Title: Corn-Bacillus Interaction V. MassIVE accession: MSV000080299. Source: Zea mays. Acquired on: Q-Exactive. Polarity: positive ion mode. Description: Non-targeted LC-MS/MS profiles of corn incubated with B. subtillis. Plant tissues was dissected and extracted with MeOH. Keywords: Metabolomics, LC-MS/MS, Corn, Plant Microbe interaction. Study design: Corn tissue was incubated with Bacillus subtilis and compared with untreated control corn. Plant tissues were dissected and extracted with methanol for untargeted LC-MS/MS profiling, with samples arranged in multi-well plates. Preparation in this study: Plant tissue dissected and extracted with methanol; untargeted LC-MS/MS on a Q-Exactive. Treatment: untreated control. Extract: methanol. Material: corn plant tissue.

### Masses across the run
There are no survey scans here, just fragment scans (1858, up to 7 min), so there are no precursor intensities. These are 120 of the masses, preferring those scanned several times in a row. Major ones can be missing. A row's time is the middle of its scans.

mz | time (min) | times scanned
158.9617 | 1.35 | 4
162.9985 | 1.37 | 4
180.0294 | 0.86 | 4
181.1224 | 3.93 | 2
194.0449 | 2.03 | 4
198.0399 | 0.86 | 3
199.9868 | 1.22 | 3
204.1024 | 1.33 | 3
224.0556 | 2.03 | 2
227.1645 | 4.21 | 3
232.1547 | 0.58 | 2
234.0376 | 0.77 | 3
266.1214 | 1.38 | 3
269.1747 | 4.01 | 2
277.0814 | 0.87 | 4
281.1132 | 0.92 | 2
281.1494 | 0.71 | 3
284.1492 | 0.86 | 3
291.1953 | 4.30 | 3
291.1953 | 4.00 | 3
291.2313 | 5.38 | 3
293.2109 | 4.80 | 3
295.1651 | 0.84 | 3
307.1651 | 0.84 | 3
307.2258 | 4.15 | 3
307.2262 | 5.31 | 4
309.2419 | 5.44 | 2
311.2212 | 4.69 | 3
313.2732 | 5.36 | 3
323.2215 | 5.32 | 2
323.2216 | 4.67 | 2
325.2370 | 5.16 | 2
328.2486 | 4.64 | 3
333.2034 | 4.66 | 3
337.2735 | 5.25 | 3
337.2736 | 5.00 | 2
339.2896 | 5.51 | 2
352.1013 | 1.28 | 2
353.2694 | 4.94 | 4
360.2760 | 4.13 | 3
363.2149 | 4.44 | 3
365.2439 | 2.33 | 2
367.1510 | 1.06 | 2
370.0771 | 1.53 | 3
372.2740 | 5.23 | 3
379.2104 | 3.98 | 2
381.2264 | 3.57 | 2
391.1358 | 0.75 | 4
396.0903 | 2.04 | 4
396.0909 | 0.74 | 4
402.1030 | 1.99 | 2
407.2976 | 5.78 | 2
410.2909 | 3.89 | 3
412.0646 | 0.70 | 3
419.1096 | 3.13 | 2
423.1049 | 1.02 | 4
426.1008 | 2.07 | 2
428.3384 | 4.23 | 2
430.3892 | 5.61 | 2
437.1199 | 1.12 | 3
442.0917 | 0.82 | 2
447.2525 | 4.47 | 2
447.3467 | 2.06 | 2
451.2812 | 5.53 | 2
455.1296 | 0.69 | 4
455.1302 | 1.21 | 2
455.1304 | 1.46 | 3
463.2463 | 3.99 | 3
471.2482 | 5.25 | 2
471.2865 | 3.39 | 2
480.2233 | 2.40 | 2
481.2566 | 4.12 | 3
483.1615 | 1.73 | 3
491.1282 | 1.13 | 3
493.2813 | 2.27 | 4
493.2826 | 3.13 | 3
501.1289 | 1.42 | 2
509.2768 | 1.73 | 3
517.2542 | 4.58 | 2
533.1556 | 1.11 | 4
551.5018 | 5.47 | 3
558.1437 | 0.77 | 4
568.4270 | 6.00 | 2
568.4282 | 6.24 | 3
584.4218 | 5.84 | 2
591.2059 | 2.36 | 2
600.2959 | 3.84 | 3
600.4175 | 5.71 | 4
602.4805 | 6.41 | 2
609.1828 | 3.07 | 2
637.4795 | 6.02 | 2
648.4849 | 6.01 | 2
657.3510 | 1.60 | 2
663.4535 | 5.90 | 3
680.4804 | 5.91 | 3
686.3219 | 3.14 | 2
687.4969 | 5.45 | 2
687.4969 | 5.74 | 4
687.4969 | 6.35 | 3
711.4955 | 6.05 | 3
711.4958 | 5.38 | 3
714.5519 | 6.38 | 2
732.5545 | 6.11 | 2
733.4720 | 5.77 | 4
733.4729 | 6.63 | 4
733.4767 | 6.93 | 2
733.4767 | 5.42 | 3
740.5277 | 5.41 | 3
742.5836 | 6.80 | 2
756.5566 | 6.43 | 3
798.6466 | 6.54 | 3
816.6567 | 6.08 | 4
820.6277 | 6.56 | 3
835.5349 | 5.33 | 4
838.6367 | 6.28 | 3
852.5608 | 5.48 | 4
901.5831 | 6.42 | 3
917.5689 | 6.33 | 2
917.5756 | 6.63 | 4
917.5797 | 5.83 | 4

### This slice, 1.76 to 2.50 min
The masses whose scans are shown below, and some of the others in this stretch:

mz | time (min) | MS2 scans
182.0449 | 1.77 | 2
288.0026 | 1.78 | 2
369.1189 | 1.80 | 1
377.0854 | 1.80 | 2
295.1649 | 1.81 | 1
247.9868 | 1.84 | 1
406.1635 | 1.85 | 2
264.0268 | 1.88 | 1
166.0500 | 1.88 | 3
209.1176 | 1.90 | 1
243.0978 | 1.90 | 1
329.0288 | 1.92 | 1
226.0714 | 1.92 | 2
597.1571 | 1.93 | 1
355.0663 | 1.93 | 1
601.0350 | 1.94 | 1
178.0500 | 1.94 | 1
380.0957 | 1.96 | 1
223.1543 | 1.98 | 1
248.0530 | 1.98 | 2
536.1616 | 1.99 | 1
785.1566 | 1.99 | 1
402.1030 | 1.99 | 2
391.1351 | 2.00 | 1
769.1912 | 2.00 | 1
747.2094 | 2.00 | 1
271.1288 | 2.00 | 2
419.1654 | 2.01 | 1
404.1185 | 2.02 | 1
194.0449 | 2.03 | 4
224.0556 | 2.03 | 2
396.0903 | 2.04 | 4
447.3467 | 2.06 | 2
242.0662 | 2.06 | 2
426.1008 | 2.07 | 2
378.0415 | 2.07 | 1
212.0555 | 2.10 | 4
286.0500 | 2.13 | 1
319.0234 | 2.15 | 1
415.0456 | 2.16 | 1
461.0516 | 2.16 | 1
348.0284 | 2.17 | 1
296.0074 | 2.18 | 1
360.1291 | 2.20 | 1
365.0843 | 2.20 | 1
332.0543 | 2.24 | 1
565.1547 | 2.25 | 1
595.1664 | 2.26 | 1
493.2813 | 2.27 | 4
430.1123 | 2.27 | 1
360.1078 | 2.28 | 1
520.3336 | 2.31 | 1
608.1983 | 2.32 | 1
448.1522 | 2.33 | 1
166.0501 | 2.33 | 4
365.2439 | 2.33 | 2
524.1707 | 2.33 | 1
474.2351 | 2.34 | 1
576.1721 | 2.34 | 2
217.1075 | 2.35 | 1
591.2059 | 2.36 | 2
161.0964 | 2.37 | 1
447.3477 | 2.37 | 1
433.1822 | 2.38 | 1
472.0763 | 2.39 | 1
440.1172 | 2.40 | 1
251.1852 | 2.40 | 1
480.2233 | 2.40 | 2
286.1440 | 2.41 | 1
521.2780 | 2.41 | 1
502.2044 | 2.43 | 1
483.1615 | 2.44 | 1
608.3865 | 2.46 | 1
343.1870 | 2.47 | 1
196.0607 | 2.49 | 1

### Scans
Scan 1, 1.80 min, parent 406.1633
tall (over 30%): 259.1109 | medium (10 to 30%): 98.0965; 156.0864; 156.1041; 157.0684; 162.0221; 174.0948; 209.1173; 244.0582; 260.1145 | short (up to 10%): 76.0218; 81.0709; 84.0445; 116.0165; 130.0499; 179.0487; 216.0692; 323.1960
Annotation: Likely formula C16H27N3O7S ([M+H]+, ion C16H28N3O7S+). Class: Carboxylic acids and derivatives.
Peak assignments:
- 76.0218 C2H6NS+
- 81.0709 C6H9+
- 84.0445 C4H6NO+
- 98.0965 C6H12N+
- 116.0165 C4H6NOS+
- 130.0499 C5H8NO3+
- 157.0684 C8H13OS+
- 162.0221 C5H8NO3S+
- 174.0948 C8H16NOS+
- 209.1173 C12H17O3+
- 216.0692 C9H14NO3S+
- 244.0582 C10H12O7+•
- 259.1109 C11H19N2O3S+
Chance of each structure for C16H27N3O7S [M+H]+:
- 37% CCCC(CC=O)SCC(NC(=O)CCC(N)C(=O)O)C(=O)NCC(=O)O
- 63% something else

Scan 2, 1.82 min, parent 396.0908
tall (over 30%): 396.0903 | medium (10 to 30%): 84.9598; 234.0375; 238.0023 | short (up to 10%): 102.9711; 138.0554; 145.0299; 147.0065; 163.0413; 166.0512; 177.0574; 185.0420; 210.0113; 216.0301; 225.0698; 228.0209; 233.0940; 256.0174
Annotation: [M+Na]+ of C15H19NO10; a weak lead is DIMBOA + O-Hex, COc1ccc2c(c1)OC(OC1OC(CO)C(O)C(O)C1O)C(=O)N2O or something close to it.

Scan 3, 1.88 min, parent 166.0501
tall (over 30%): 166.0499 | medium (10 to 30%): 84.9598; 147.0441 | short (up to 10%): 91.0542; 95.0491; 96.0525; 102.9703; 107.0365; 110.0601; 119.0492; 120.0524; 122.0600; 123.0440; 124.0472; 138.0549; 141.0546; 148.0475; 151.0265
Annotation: Ion formula C8H8NO3+; adduct and structure open. Possibly formed in the source.
Peak assignments:
- 91.0542 C7H7+ (loss of CHNO3)
- 95.0491 C6H7O+ (loss of C2HNO2)
- 110.0601 C6H8NO+ (loss of C2O2)
- 122.0600 C7H8NO+ (loss of CO2)
- 123.0440 C7H7O2+ (loss of HNCO)
- 138.0549 C7H8NO2+ (loss of CO)
- 151.0265 C7H5NO3+•
- 166.0499 precursor

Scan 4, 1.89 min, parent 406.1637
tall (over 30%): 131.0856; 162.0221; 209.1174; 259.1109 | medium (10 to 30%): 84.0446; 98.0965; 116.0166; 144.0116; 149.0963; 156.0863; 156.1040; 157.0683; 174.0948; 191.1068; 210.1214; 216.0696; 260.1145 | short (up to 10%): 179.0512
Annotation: Likely formula C16H27N3O7S ([M+H]+, ion C16H28N3O7S+). A better scan would help confirm this.
Peak assignments:
- 84.0446 C4H6NO+
- 98.0965 C6H12N+
- 116.0166 C4H6NOS+
- 131.0856 C10H11+
- 144.0116 C5H6NO2S+
- 149.0963 C10H13O+
- 157.0683 C8H13OS+
- 162.0221 C5H8NO3S+
- 174.0948 C8H16NOS+
- 191.1068 C12H15O2+
- 209.1174 C12H17O3+
- 216.0696 C9H14NO3S+
- 259.1109 C11H19N2O3S+
Chance of each structure for C16H27N3O7S [M+H]+:
- 30% CCCC(CC=O)SCC(NC(=O)CCC(N)C(=O)O)C(=O)NCC(=O)O
- 70% something else

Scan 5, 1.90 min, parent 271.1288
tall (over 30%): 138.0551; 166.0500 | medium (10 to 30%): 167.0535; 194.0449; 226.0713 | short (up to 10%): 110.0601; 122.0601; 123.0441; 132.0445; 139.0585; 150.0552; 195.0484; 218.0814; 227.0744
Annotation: Tentative composition C12H19N2O5+.
Peak assignments:
- 110.0601 C6H8NO+
- 138.0551 C7H8NO2+
- 150.0552 C8H8NO2+
- 166.0500 C8H8NO3+
- 194.0449 C9H8NO4+
- 226.0713 C10H12NO5+ (loss of C2H7N)

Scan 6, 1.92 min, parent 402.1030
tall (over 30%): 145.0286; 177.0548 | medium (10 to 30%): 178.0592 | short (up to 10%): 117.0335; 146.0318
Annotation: Likely formula C16H16O11 ([M+NH4]+, ion C16H20NO11+).
Peak assignments:
- 145.0286 C9H5O2+
- 177.0548 C10H9O3+

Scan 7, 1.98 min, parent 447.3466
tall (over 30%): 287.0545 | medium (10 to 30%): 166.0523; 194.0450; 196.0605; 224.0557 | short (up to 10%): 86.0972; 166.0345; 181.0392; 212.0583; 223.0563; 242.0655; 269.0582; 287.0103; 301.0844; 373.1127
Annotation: Tentative composition C28H47O4+. A better scan would help confirm this. Some main peaks are unassigned, so the spectrum may be mixed.

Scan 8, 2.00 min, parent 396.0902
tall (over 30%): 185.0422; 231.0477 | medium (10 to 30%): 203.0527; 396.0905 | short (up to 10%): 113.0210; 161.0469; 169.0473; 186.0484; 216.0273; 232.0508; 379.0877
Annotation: Likely DIMBOA + O-Hex, COc1ccc2c(c1)OC(OC1OC(CO)C(O)C(O)C1O)C(=O)N2O or a close isomer (C15H19NO10, [M+Na]+).
Peak assignments:
- 169.0473 C6H10NaO4+
- 185.0422 C6H10NaO5+
- 203.0527 C6H12NaO6+
- 231.0477 C7H12NaO7+
- 396.0905 precursor

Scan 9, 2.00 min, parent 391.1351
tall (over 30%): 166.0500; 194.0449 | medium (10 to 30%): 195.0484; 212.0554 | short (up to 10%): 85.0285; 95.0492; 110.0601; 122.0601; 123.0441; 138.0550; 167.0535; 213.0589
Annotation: Elutes with scan 8, and the two masses fit one molecule, C15H19NO10, as [M+Na]+ there and [M+NH4]+ here. [M+NH4]+ of C15H19NO10: DIMBOA + O-Hex, COc1ccc2c(c1)OC(OC1OC(CO)C(O)C(O)C1O)C(=O)N2O, or an isomer much like it.
Peak assignments:
- 85.0285 C4H5O2+
- 110.0601 C6H8NO+
- 123.0441 C7H7O2+
- 138.0550 C7H8NO2+
- 166.0500 C8H8NO3+
- 194.0449 C9H8NO4+
- 212.0554 C9H10NO5+

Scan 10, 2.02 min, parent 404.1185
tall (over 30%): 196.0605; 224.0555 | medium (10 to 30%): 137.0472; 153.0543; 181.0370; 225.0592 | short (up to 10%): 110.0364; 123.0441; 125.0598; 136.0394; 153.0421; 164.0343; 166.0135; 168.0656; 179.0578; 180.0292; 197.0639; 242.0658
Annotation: [M+H]+ of C16H21NO11; a weak lead is COc1ccc2c(c1OC)OC(OC1OC(CO)C(O)C(O)C1O)C(=O)N2O or something close to it. Class: Organooxygen compounds.
Peak assignments:
- 137.0472 C7H7NO2+•
- 153.0543 C8H9O3+
- 181.0370 C8H7NO4+•
- 196.0605 C9H10NO4+
- 224.0555 C10H10NO5+
- 242.0658 C10H12NO6+

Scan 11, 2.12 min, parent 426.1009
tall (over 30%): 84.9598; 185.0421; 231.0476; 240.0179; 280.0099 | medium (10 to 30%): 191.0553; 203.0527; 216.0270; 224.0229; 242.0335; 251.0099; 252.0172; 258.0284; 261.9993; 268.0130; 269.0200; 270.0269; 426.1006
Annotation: Appears at about the same time as scan 10, and together they fit one molecule, C16H21NO11, as [M+H]+ there and [M+Na]+ here. [M+Na]+ of C16H21NO11; a weak lead is COc1ccc2c(c1OC)OC(OC1OC(CO)C(O)C(O)C1O)C(=O)N2O or something close to it. This ion alone may not settle the call.
Peak assignments:
- 185.0421 C6H10NaO5+
- 191.0553 C7H11O6+
- 203.0527 C6H12NaO6+
- 216.0270 C9H7NNaO4+
- 231.0476 C7H12NaO7+
- 426.1006 precursor

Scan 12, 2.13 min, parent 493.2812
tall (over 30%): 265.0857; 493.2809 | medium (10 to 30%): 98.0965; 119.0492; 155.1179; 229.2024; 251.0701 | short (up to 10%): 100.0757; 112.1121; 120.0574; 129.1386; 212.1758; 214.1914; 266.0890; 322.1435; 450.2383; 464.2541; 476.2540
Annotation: [M+H]+ of C28H36N4O4; a weak lead is O=C1C2c3cc(ccc3OC2c2ccc(O)cc2)C2CC(O)=NCCCN1CCCCNCCCN2 or something close to it. Class: 2-arylbenzofuran flavonoids.
Peak assignments:
- 98.0965 C6H12N+
- 100.0757 C5H10NO+
- 112.1121 C7H14N+
- 119.0492 C8H7O+
- 120.0574 C8H8O+•
- 129.1386 C7H17N2+
- 155.1179 C8H15N2O+
- 212.1758 C11H22N3O+
- 214.1914 C11H24N3O+
- 229.2024 C11H25N4O+
- 251.0701 C16H11O3+
- 265.0857 C17H13O3+
- 322.1435 C20H20NO3+
- 450.2383 C26H32N3O4+ (loss of C2H5N)
- 464.2541 C27H34N3O4+ (loss of CH3N)
- 476.2540 C28H34N3O4+ (loss of NH3)
- 493.2809 precursor
Chance of each structure for C28H36N4O4 [M+H]+:
- 35% O=C1C2c3cc(ccc3OC2c2ccc(O)cc2)C2CC(O)=NCCCN1CCCCNCCCN2
- 12% O=C1CC2NCCCNCCCCN(CCCN1)C(=O)C=Cc1ccc(O)c(c1)Oc1ccc2cc1
- 11% O=C1CC2NCCCNCCCCN(CCCN1)C(=O)C1c3c(cccc32)OC1c1ccc(O)cc1
- 6% O=C1CC2NCCCCNCCCN(CCCN1)C(=O)C1c3cc2ccc3OC1c1ccc(O)cc1
- 36% something else

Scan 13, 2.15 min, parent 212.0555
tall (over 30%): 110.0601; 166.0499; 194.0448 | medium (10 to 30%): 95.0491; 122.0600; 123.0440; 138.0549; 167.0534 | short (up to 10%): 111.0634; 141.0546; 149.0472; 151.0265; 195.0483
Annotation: [M+H]+ of C9H9NO5, probably DIMBOA, COc1ccc2c(c1)OC(O)C(=O)N2O.
Peak assignments:
- 95.0491 C6H7O+
- 110.0601 C6H8NO+
- 122.0600 C7H8NO+ (loss of C2H2O4)
- 123.0440 C7H7O2+ (loss of C2H3NO3)
- 138.0549 C7H8NO2+ (loss of C2H2O3)
- 166.0499 C8H8NO3+ (loss of CH2O2)
- 194.0448 C9H8NO4+ (loss of H2O)
Chance of each structure for C9H9NO5 [M+H]+:
- 80% DIMBOA, COc1ccc2c(c1)OC(O)C(=O)N2O
- 20% something else

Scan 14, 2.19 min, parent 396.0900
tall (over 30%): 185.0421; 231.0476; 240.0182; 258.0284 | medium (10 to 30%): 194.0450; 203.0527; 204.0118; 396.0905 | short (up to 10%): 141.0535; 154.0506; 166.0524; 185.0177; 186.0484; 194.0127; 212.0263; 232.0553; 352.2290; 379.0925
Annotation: Likely DIMBOA + O-Hex, COc1ccc2c(c1)OC(OC1OC(CO)C(O)C(O)C1O)C(=O)N2O or a close isomer (C15H19NO10, [M+Na]+).
Peak assignments:
- 185.0421 C6H10NaO5+
- 194.0450 C9H8NO4+
- 203.0527 C6H12NaO6+
- 204.0118 C4H7NNaO7+
- 231.0476 C7H12NaO7+
- 396.0905 precursor

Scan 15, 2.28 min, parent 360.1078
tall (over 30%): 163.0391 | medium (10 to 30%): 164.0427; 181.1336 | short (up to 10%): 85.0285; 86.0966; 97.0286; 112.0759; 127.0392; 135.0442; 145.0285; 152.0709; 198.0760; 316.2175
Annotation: Ion formula C18H18NO7+; adduct and structure open. Class: Carboxylic acids and derivatives.
Peak assignments:
- 135.0442 C8H7O2+
- 145.0285 C9H5O2+
- 152.0709 C8H10NO2+
- 163.0391 C9H7O3+

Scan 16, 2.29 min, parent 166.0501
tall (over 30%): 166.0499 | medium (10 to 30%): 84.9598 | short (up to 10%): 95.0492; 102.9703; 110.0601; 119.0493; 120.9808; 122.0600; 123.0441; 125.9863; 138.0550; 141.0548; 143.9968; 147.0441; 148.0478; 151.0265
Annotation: Ion formula C8H8NO3+; adduct and structure open. Possibly formed in the source.

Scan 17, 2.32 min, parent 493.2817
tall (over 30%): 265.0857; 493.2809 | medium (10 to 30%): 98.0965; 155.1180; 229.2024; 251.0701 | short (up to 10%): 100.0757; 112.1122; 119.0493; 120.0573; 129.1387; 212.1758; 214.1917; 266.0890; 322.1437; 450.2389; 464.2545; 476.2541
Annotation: [M+H]+ of C28H36N4O4; a weak lead is O=C1C2c3cc(ccc3OC2c2ccc(O)cc2)C2CC(O)=NCCCN1CCCCNCCCN2 or something close to it. Class: 2-arylbenzofuran flavonoids.
Peak assignments:
- 98.0965 C6H12N+
- 100.0757 C5H10NO+
- 112.1122 C7H14N+
- 119.0493 C8H7O+
- 120.0573 C8H8O+•
- 129.1387 C7H17N2+
- 155.1180 C8H15N2O+
- 212.1758 C11H22N3O+
- 214.1917 C11H24N3O+
- 229.2024 C11H25N4O+
- 251.0701 C16H11O3+
- 265.0857 C17H13O3+
- 322.1437 C20H20NO3+
- 450.2389 C26H32N3O4+ (loss of C2H5N)
- 464.2545 C27H34N3O4+ (loss of CH3N)
- 476.2541 C28H34N3O4+ (loss of NH3)
- 493.2809 precursor
Chance of each structure for C28H36N4O4 [M+H]+:
- 35% O=C1C2c3cc(ccc3OC2c2ccc(O)cc2)C2CC(O)=NCCCN1CCCCNCCCN2
- 12% O=C1CC2NCCCNCCCCN(CCCN1)C(=O)C=Cc1ccc(O)c(c1)Oc1ccc2cc1
- 11% O=C1CC2NCCCNCCCCN(CCCN1)C(=O)C1c3c(cccc32)OC1c1ccc(O)cc1
- 6% O=C1CC2NCCCCNCCCN(CCCN1)C(=O)C1c3cc2ccc3OC1c1ccc(O)cc1
- 36% something else

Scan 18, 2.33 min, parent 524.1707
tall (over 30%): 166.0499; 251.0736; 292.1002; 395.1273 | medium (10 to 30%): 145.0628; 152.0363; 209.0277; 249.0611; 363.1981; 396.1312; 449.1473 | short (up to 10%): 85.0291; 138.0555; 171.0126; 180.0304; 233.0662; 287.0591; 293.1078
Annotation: Losses from the precursor: C5H7NO3 to 395.1273. Small ions: 85.0291 C4H5O2+.

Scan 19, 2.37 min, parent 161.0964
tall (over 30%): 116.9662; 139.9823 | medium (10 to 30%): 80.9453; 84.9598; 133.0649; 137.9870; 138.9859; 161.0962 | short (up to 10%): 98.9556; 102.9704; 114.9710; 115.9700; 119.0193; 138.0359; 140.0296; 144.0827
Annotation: Tentative composition C11H13O+. A better scan would help confirm this. Some main peaks are unassigned, so the spectrum may be mixed.

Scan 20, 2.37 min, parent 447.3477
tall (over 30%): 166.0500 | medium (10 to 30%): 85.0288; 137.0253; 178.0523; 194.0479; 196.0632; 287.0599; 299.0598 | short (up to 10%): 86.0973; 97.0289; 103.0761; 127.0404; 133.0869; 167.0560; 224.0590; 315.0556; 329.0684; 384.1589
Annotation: Tentative composition C28H47O4+. A better scan would help confirm this. Some main peaks are unassigned, so the spectrum may be mixed.

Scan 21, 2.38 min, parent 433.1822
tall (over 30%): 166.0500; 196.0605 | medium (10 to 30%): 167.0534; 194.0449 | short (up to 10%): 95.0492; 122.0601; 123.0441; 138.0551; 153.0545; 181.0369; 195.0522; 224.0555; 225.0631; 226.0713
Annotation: Likely formula C18H25NO10 ([M+NH4]+, ion C18H29N2O10+).
Peak assignments:
- 166.0500 C8H8NO3+
- 194.0449 C9H8NO4+
- 196.0605 C9H10NO4+
- 224.0555 C10H10NO5+
- 226.0713 C10H12NO5+

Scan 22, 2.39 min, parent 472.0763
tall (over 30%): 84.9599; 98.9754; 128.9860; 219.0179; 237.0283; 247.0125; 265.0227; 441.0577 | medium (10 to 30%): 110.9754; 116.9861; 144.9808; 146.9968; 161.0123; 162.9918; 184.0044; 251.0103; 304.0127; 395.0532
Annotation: Likely metal adduct ion.

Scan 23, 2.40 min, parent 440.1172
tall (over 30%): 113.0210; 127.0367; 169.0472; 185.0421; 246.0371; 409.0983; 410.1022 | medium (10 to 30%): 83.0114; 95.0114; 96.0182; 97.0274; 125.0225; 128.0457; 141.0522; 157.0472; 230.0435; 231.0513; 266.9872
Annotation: Likely formula C17H23NO11 ([M+Na]+, ion C17H23NNaO11+).
Peak assignments:
- 113.0210 C3H6NaO3+
- 125.0225 C6H5O3+
- 127.0367 C4H8NaO3+
- 141.0522 C5H10NaO3+
- 157.0472 C5H10NaO4+
- 169.0472 C6H10NaO4+
- 185.0421 C6H10NaO5+
- 230.0435 C10H9NNaO4+
- 231.0513 C9H11O7+
- 246.0371 C10H9NNaO5+
- 266.9872 C6H5NO11+•
- 409.0983 C16H20NNaO10+•
Chance of each structure for C17H23NO11 [M+Na]+:
- 44% HDM2BOA-glucoside, COc1ccc2c(c1OC)OC(OC1OC(CO)C(O)C(O)C1O)C(=O)N2OC
- 56% something else

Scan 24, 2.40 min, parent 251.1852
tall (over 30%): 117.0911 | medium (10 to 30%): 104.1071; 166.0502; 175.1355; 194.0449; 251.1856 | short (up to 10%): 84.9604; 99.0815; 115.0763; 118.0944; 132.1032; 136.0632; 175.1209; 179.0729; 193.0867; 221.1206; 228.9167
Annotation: Likely formula C12H26O5 ([M+H]+, ion C12H27O5+).
Peak assignments:
- 99.0815 C6H11O+
- 117.0911 C6H13O2+
- 251.1856 precursor
Chance of each structure for C12H26O5 [M+H]+:
- 19% Tetrapropylene glycol, CC(O)COC(C)COC(C)COC(C)CO
- 10% CC(O)COCC(C)OC(C)COCC(C)O
- 3% 3-[3-[3-(3-hydroxypropoxy)propoxy]propoxy]propan-1-ol, OCCCOCCCOCCCOCCCO
- 68% something else

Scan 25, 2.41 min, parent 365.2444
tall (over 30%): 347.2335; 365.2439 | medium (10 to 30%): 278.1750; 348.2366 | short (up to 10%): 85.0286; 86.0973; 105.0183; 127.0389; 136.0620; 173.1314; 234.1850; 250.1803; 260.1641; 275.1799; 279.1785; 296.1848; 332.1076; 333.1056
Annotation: Ion formula C20H33N2O4+; adduct and structure open.
Peak assignments:
- 85.0286 C4H5O2+
- 86.0973 C5H12N+
- 105.0183 C3H5O4+
- 127.0389 C6H7O3+
- 234.1850 C15H24NO+
- 250.1803 C15H24NO2+
- 260.1641 C16H22NO2+
- 278.1750 C16H24NO3+ (loss of C4H9NO)
- 296.1848 C16H26NO4+ (loss of C4H7N)
- 347.2335 C20H31N2O3+ (loss of H2O)
- 365.2439 precursor

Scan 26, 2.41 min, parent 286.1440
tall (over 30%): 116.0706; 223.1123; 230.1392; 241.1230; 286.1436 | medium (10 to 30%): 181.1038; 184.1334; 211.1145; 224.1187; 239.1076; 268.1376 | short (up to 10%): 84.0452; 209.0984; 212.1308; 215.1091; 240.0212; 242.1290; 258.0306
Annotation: Likely formula C17H19NO3 ([M+H]+, ion C17H20NO3+).
Peak assignments:
- 84.0452 C4H6NO+
- 116.0706 C5H10NO2+
- 223.1123 C16H15O+ (loss of CH5NO2)
- 239.1076 C16H15O2+ (loss of CH5NO)
- 241.1230 C16H17O2+ (loss of CH3NO)
- 286.1436 precursor

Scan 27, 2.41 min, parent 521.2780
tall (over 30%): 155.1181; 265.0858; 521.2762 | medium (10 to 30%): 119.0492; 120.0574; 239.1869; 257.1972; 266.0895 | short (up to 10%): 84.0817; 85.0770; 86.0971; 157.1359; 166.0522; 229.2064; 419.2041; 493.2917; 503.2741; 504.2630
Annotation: Tentative composition C29H37N4O5+.
Peak assignments:
- 84.0817 C5H10N+
- 85.0770 C4H9N2+
- 86.0971 C5H12N+
- 119.0492 C8H7O+
- 120.0574 C8H8O+•
- 155.1181 C8H15N2O+
- 239.1869 C12H23N4O+
- 257.1972 C12H25N4O2+
- 265.0858 C17H13O3+
- 521.2762 precursor

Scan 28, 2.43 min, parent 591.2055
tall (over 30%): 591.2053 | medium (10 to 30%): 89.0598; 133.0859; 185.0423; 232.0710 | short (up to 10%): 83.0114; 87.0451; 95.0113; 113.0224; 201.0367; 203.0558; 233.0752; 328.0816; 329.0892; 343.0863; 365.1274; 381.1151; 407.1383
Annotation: Likely formula C27H36O13 ([M+Na]+, ion C27H36NaO13+).
Peak assignments:
- 87.0451 C4H7O2+
- 89.0598 C4H9O2+
- 95.0113 C3H4NaO2+
- 133.0859 C6H13O3+
- 185.0423 C6H10NaO5+
- 201.0367 C6H10NaO6+
- 203.0558 C8H11O6+
- 232.0710 C11H13NaO4+•
- 365.1274 C11H25O13+
- 381.1151 C16H22NaO9+
- 591.2053 precursor
Chance of each structure for C27H36O13 [M+Na]+:
- 6% Citrusin B, COc1cc(C(O)C(CO)Oc2c(OC)cc(C=CCO)cc2OC)ccc1OC1OC(CO)C(O)C(O)C1O
- 5% COc1cc(C(O)C(COC2OC(CO)C(O)C(O)C2O)Oc2c(OC)cc(C=CCO)cc2OC)ccc1O
- 5% Guaiacylglycerol beta-sinapyl ether 7-O-glucoside, COc1cc(C(OC2OC(CO)C(O)C(O)C2O)C(CO)Oc2c(OC)cc(C=CCO)cc2OC)ccc1O
- 84% something else

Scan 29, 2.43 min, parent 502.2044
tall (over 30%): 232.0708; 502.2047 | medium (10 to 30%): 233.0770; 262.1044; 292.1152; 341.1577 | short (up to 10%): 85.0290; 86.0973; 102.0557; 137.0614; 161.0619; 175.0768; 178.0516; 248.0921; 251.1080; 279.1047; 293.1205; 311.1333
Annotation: Likely formula C24H33NO9 ([M+Na]+, ion C24H33NNaO9+).
Peak assignments:
- 86.0973 C5H12N+
- 232.0708 C11H13NaO4+•
- 262.1044 C12H17NNaO4+
- 292.1152 C13H19NNaO5+
- 311.1333 C12H23O9+
- 502.2047 precursor
Chance of each structure for C24H33NO9 [M+Na]+:
- 20% COc1cc(C(NCCO)C(CO)Oc2c(OC)cc(C=CCO)cc2OC)cc(OC)c1O (in silico)
- 80% something else

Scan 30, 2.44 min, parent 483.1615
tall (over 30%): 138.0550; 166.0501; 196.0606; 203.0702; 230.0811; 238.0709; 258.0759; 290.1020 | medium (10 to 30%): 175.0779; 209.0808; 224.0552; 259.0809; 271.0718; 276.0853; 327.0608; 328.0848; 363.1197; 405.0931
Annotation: Tentative composition C21H27N2O11+.
Peak assignments:
- 138.0550 C7H8NO2+
- 166.0501 C8H8NO3+
- 196.0606 C9H10NO4+
- 203.0702 C12H11O3+
- 209.0808 C11H13O4+
- 224.0552 C10H10NO5+
- 230.0811 C13H12NO3+
- 238.0709 C11H12NO5+
- 258.0759 C14H12NO4+
- 271.0718 C14H11N2O4+
- 276.0853 C14H14NO5+
- 290.1020 C15H16NO5+
- 363.1197 C17H19N2O7+
- 405.0931 C18H17N2O9+

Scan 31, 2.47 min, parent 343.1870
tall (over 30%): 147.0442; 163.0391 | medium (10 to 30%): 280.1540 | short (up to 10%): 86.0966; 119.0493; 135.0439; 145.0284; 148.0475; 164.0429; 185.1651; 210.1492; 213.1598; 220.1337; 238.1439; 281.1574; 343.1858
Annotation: Formula candidates: C16H27N2O6+ 0.53. The first would be C16H26N2O6 as [M+H]+. If C16H27N2O6+: assigned ions: 280.1540 C15H22NO4+, 238.1439 C13H20NO3+, 210.1492 C12H20NO2+, 185.1651 C10H21N2O+, 163.0391 C9H7O3+, 147.0442 C9H7O2+, 145.0284 C9H5O2+, 119.0493 C8H7O+, 86.0966 C5H12N+.

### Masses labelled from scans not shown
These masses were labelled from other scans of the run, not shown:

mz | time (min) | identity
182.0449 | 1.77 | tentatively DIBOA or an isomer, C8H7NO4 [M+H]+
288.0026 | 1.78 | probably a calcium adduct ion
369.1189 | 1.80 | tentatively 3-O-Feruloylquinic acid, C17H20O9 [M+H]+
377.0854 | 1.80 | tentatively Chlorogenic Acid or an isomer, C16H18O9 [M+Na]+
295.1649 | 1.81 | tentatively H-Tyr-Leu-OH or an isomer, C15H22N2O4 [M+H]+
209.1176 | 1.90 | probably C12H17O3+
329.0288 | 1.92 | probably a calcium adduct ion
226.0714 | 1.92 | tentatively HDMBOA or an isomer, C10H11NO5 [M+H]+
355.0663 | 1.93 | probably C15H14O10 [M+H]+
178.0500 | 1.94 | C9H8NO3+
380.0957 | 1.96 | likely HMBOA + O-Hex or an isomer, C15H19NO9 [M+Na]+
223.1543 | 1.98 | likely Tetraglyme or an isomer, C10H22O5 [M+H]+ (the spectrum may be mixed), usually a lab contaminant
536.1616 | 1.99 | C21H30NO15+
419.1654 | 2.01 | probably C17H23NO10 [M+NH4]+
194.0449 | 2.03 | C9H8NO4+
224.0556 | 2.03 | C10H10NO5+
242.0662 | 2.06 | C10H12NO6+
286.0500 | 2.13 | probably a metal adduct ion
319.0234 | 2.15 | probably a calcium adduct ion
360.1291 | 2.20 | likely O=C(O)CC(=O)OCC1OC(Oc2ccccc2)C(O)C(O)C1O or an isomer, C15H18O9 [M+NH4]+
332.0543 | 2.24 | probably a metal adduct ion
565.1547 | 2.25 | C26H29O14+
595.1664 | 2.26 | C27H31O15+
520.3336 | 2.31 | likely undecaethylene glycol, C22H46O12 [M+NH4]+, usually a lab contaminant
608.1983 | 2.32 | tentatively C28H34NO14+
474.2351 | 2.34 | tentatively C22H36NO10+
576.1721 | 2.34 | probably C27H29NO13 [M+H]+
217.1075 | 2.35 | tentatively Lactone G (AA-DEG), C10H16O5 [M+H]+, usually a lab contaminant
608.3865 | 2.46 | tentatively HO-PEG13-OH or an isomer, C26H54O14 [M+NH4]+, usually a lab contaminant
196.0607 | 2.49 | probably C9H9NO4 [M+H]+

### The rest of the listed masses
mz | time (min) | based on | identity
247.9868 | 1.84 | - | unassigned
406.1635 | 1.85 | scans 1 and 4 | probably C16H27N3O7S [M+H]+
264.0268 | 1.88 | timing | probably [M+K]+ of the molecule that gives 226.0714 (tentatively HDMBOA or an isomer)
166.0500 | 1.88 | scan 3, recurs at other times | C8H8NO3+ (perhaps background, or a peak's tail)
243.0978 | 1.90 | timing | probably [M+NH4]+ of the molecule that gives 226.0714 (tentatively HDMBOA or an isomer)
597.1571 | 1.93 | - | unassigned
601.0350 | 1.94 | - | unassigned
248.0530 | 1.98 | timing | probably [M+Na]+ of the molecule that gives 226.0714 (tentatively HDMBOA or an isomer)
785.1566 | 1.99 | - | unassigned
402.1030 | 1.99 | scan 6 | probably C16H16O11 [M+NH4]+
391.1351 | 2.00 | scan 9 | DIMBOA + O-Hex or an isomer, C15H19NO10 [M+NH4]+
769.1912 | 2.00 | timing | probably [2M+Na]+ of the molecule that gives 391.1351 (DIMBOA + O-Hex or an isomer)
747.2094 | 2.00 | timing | probably [2M+H]+ of the molecule that gives 391.1351 (DIMBOA + O-Hex or an isomer)
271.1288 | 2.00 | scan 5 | tentatively C12H19N2O5+
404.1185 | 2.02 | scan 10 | tentatively COc1ccc2c(c1OC)OC(OC1OC(CO)C(O)C(O)C1O)C(=O)N2O or an isomer, C16H21NO11 [M+H]+
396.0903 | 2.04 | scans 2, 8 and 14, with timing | probably [M+Na]+ of the molecule that gives 391.1351 (DIMBOA + O-Hex or an isomer)
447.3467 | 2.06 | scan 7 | tentatively C28H47O4+ (the spectrum may be mixed)
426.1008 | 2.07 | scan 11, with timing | probably [M+Na]+ of the molecule that gives 404.1185 (C16H21NO11)
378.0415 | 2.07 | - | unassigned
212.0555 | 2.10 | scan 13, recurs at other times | likely DIMBOA, C9H9NO5 [M+H]+ (perhaps background, or a peak's tail)
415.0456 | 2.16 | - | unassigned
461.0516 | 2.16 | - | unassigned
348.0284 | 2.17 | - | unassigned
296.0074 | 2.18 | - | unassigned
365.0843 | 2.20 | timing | probably [M+Na]+ of the molecule that gives 360.1291 (likely O=C(O)CC(=O)OCC1OC(Oc2ccccc2)C(O)C(O)C1O or an isomer)
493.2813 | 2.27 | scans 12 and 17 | tentatively O=C1C2c3cc(ccc3OC2c2ccc(O)cc2)C2CC(O)=NCCCN1CCCCNCCCN2 or an isomer, C28H36N4O4 [M+H]+
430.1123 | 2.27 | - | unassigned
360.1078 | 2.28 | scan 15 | C18H18NO7+
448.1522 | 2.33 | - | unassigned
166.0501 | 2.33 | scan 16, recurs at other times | probably C8H8NO3+ (perhaps background, or a peak's tail)
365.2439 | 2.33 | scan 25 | C20H33N2O4+
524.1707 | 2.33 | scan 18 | unassigned
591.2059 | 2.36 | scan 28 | probably C27H36O13 [M+Na]+
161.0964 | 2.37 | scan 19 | tentatively C11H13O+ (the spectrum may be mixed)
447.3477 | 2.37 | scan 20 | tentatively C28H47O4+ (the spectrum may be mixed)
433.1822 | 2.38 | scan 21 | probably C18H25NO10 [M+NH4]+
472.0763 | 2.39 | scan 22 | probably a metal adduct ion
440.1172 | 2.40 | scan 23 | probably C17H23NO11 [M+Na]+
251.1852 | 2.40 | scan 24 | probably C12H26O5 [M+H]+
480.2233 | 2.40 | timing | probably [M+H]+ of the molecule that gives 502.2044 (C24H33NO9)
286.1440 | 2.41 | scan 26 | probably C17H19NO3 [M+H]+
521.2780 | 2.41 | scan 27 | tentatively C29H37N4O5+
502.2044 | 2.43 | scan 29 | probably C24H33NO9 [M+Na]+
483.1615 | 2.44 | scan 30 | tentatively C21H27N2O11+
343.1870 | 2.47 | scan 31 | unassigned

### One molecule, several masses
- At 1.92 min, 4 masses probably come from one molecule, tentatively HDMBOA or an isomer (C10H11NO5): 226.0714 [M+H]+, 248.0530 [M+Na]+, 243.0978 [M+NH4]+ and 264.0268 [M+K]+.
- At 2.00 min, 4 masses probably come from one molecule, DIMBOA + O-Hex or an isomer (C15H19NO10): 391.1351 [M+NH4]+, 396.0903 [M+Na]+, 747.2094 [2M+H]+ and 769.1912 [2M+Na]+.
- At 2.02 min, 2 masses probably come from one molecule, tentatively COc1ccc2c(c1OC)OC(OC1OC(CO)C(O)C(O)C1O)C(=O)N2O or an isomer (C16H21NO11): 404.1185 [M+H]+ and 426.1008 [M+Na]+.
- At 2.20 min, 2 masses probably come from one molecule, likely O=C(O)CC(=O)OCC1OC(Oc2ccccc2)C(O)C(O)C1O or an isomer (C15H18O9): 360.1291 [M+NH4]+ and 365.0843 [M+Na]+.
- At 2.43 min, 2 masses probably come from one molecule, C24H33NO9: 502.2044 [M+Na]+ and 480.2233 [M+H]+.